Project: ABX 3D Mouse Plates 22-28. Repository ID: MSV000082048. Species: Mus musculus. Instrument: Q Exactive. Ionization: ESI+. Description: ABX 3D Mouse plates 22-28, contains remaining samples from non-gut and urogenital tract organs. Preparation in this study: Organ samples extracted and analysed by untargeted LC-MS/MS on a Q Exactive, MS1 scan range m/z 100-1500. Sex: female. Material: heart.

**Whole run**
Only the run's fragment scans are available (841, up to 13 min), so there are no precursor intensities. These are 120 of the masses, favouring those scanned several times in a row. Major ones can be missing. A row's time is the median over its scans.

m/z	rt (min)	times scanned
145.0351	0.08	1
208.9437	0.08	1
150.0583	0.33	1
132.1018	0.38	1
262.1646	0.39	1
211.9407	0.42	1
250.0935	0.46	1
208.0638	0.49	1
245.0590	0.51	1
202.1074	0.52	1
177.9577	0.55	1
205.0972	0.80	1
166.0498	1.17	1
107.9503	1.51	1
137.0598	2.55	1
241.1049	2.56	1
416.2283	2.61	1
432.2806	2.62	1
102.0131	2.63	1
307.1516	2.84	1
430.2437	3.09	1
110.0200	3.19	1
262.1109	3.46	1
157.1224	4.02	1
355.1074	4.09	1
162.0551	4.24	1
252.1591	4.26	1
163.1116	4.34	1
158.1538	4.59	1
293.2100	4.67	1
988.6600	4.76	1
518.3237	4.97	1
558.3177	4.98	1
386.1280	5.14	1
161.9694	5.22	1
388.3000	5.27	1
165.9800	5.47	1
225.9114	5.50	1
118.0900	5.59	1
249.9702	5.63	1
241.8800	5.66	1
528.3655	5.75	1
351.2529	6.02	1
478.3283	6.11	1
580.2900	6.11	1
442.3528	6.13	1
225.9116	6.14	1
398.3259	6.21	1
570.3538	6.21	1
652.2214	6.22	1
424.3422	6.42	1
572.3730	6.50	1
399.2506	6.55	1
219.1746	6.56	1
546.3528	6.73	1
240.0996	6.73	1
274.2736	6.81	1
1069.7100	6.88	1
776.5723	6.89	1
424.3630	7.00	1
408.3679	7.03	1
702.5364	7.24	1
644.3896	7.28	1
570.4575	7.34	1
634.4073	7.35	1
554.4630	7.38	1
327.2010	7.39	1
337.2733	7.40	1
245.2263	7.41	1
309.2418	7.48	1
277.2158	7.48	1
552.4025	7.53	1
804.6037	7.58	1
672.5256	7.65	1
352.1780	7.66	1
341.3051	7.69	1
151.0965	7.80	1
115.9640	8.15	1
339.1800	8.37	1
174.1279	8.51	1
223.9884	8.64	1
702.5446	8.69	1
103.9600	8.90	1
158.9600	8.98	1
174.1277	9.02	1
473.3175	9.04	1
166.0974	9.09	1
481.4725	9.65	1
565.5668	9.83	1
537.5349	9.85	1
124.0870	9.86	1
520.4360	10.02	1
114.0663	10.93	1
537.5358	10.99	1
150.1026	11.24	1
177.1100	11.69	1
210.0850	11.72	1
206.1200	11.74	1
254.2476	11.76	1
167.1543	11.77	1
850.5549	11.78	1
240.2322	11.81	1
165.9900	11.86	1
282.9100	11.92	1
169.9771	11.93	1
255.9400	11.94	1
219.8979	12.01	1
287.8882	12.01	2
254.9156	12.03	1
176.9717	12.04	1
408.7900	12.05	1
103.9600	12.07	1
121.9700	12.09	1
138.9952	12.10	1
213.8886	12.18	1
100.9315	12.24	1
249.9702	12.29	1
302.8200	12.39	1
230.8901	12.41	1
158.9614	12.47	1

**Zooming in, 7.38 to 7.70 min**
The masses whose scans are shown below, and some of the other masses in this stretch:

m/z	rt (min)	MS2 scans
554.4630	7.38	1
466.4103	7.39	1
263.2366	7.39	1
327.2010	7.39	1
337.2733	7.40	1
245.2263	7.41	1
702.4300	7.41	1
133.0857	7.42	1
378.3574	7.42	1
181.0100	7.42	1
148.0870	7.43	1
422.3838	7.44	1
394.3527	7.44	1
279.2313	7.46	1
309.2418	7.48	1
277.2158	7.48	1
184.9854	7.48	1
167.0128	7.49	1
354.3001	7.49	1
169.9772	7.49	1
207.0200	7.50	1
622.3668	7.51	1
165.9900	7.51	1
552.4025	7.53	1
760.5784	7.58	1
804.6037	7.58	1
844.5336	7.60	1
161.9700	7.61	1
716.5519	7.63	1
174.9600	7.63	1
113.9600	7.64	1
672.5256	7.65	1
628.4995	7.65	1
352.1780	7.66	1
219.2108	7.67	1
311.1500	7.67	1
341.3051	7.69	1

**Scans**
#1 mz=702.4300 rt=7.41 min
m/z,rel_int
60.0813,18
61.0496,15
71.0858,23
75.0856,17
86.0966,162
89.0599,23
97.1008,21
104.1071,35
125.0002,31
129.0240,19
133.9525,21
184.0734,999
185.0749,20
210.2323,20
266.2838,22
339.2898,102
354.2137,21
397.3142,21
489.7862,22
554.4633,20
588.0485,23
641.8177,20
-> Tentatively the lipid PS 30:3 (C36H64NO10P, [M+H]+). Estimated probability 0.52.

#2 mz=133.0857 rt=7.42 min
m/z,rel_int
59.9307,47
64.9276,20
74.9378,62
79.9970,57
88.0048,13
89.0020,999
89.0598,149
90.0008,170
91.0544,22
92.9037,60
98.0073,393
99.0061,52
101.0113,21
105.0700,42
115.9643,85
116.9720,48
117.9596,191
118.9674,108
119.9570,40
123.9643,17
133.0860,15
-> Ion formula C6H13O3+; adduct and structure open. May be an in-source fragment. Some main peaks are unassigned, so the spectrum may be mixed.

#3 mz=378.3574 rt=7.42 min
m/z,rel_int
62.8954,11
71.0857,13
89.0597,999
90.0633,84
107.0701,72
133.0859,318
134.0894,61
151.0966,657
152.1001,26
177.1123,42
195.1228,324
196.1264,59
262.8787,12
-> Ion formula probably C21H48NO4+. Estimated probability 0.62.
Possible structures for C21H44O4 [M+NH4]+ (probability): 2-[2-(2-pentadecoxyethoxy)ethoxy]ethanol, CCCCCCCCCCCCCCCOCCOCCOCCO: 0.47; none of these: 0.53

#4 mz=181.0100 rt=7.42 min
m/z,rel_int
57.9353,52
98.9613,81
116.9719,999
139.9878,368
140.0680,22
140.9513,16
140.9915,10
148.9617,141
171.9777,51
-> Likely inorganic or metal-containing ion. Estimated probability 0.80.

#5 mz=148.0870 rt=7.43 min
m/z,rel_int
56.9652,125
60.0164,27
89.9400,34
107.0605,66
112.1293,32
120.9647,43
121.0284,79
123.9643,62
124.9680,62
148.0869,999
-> Ion formula probably C8H10N3+.

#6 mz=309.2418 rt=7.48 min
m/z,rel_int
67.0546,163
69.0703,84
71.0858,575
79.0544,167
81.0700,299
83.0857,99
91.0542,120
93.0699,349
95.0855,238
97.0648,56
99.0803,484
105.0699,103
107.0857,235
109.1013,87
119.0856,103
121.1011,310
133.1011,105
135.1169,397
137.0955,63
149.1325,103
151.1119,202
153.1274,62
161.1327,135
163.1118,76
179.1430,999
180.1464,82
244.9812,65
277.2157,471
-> Neutral losses: CH4O to 277.2157. Tentatively the lipid FA 18:3;O methyl ester (C19H32O3, [M+H]+). Estimated probability 0.65.

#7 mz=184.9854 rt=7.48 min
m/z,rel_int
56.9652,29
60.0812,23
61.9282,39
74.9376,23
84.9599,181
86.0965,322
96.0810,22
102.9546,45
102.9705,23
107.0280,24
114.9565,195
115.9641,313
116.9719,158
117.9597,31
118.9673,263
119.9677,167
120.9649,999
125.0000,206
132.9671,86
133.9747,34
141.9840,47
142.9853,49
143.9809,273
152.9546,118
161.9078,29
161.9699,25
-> Likely inorganic or metal-containing ion. Estimated probability 0.80.

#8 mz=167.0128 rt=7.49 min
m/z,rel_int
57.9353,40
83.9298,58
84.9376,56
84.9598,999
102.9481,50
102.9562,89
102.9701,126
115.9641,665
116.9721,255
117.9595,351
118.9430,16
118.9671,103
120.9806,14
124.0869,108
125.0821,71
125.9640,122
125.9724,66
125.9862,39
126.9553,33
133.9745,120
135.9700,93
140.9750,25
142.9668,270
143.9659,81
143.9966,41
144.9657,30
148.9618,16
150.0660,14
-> Likely inorganic or metal-containing ion. Estimated probability 0.80.

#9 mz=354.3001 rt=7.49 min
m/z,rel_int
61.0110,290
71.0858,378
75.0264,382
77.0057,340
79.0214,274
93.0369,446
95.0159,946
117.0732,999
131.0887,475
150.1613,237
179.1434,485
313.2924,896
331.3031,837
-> Ion formula probably C21H40NO3+. A better scan would help confirm this. Some main peaks are unassigned, so the spectrum may be mixed.

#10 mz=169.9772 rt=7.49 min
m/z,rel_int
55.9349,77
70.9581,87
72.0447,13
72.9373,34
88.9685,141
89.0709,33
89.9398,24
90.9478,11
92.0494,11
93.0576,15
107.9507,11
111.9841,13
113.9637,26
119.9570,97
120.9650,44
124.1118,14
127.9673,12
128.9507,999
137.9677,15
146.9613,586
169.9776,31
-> Likely inorganic or metal-containing ion. Estimated probability 0.80.

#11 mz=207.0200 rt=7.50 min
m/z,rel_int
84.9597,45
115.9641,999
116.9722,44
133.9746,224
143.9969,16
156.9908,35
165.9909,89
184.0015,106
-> Likely inorganic or metal-containing ion. A better scan would help confirm this. Estimated probability 0.78.

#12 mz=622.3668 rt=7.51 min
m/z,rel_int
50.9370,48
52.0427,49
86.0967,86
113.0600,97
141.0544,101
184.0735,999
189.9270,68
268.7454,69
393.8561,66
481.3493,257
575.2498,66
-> Neutral losses: C2H8NO4P to 481.3493. By mass alone: 113.0600 C6H9O2+, 86.0967 C5H12N+. Candidate ion formulas, none certain: C28H58NNaO10P+ 0.13.

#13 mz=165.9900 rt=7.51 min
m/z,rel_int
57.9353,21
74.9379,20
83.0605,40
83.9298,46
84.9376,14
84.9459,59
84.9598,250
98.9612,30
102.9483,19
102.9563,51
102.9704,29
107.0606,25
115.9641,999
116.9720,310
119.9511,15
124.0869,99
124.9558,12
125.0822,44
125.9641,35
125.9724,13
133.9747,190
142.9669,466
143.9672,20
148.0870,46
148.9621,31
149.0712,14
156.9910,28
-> Likely inorganic or metal-containing ion. Estimated probability 0.80.

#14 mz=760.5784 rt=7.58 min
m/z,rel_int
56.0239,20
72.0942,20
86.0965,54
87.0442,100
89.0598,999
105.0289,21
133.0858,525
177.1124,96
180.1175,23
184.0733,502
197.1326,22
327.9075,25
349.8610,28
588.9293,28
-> By mass alone: 133.0858 C6H13O3+, 89.0598 C4H9O2+, 87.0442 C4H7O2+, 86.0965 C5H12N+. Commonly read as 133.0858 (polyethylene glycol unit), 89.0598 (polyethylene glycol unit), though other structures fit.

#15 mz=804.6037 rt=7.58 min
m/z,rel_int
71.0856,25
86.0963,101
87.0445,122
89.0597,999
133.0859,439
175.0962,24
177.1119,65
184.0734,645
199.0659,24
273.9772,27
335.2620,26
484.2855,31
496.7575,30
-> By mass alone: 133.0859 C6H13O3+, 89.0597 C4H9O2+, 87.0445 C4H7O2+, 86.0963 C5H12N+. Commonly read as 133.0859 (polyethylene glycol unit), 89.0597 (polyethylene glycol unit), though other structures fit.

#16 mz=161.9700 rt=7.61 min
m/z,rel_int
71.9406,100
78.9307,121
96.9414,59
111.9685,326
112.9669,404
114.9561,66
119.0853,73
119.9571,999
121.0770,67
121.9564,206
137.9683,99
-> Likely inorganic or metal-containing ion. Estimated probability 0.80.

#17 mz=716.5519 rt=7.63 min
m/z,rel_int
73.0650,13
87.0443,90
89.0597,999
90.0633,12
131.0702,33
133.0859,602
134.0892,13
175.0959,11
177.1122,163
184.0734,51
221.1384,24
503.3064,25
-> Likely formula C36H74O12 ([M+NH4]+, ion C36H78NO12+). Estimated probability 0.76.
Possible structures for C36H74O12 [M+NH4]+ (probability): CCCCCCCCCCCCCCOCCOCCOCCOCCOCCOCCOCCOCCOCCOCCOCCO: 0.46; none of these: 0.54

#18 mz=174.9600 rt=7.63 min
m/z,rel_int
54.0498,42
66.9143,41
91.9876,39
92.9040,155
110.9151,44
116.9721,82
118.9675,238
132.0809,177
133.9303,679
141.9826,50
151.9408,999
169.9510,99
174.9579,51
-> Likely inorganic or metal-containing ion. Estimated probability 0.80.

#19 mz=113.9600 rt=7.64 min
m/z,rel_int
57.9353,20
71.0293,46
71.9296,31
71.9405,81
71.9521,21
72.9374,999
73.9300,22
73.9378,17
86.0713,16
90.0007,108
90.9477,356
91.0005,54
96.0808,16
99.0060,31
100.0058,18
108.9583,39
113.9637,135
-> Likely inorganic or metal-containing ion. Estimated probability 0.80.

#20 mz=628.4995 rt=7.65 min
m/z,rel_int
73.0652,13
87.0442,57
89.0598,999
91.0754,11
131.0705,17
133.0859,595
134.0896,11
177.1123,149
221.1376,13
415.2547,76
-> [M+NH4]+ of C32H66O10; a weak lead is CCCCCCCCCCCCCCOCCOCCOCCOCCOCCOCCOCCOCCOCCO or something close to it. Estimated probability 0.66. Class: Organooxygen compounds.

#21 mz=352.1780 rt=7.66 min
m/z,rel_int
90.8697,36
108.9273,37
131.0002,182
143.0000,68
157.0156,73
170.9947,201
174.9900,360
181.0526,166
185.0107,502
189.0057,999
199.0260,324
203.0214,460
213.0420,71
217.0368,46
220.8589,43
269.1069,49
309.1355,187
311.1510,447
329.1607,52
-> Likely metal adduct ion. Estimated probability 0.76.

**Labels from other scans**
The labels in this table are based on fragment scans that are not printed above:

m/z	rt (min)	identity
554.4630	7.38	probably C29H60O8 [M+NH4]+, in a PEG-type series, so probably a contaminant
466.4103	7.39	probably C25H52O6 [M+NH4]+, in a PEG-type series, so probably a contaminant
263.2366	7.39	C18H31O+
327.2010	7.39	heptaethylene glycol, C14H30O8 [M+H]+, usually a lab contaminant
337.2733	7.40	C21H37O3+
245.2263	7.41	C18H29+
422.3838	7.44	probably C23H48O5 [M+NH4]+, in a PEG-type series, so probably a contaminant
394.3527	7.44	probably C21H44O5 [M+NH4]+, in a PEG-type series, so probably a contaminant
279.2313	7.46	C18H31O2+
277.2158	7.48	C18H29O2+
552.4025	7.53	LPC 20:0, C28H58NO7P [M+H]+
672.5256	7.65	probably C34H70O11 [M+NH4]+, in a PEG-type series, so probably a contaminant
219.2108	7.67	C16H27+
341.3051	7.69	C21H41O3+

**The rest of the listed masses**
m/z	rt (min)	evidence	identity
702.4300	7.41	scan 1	tentatively PS 30:3, C36H64NO10P [M+H]+
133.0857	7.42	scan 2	probably C6H13O3+ (the spectrum may be mixed)
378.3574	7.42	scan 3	tentatively C21H48NO4+, in a PEG-type series, so probably a contaminant
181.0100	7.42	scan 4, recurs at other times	probably an inorganic or metal-containing ion (perhaps background, or a peak's tail)
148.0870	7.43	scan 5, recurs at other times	tentatively C8H10N3+ (perhaps background, or a peak's tail)
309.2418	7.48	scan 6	tentatively FA 18:3;O methyl ester, C19H32O3 [M+H]+
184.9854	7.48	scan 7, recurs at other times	probably an inorganic or metal-containing ion (perhaps background, or a peak's tail)
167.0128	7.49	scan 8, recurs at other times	probably an inorganic or metal-containing ion (perhaps background, or a peak's tail)
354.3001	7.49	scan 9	tentatively C21H40NO3+ (the spectrum may be mixed)
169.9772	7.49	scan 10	probably an inorganic or metal-containing ion
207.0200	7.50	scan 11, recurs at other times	probably an inorganic or metal-containing ion (perhaps background, or a peak's tail)
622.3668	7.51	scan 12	unknown
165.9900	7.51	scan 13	probably an inorganic or metal-containing ion
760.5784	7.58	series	likely a PEG-type polymer or detergent, one of a series with steps of C2H4O
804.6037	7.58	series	likely a PEG-type polymer or detergent, one of a series with steps of C2H4O
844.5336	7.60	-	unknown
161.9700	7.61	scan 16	probably an inorganic or metal-containing ion
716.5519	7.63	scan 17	probably C36H74O12 [M+NH4]+, in a PEG-type series, so probably a contaminant
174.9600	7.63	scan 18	probably an inorganic or metal-containing ion
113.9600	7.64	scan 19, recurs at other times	probably an inorganic or metal-containing ion (perhaps background, or a peak's tail)
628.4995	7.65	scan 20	tentatively CCCCCCCCCCCCCCOCCOCCOCCOCCOCCOCCOCCOCCOCCO or an isomer, C32H66O10 [M+NH4]+, usually a lab contaminant
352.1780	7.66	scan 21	probably a metal adduct ion
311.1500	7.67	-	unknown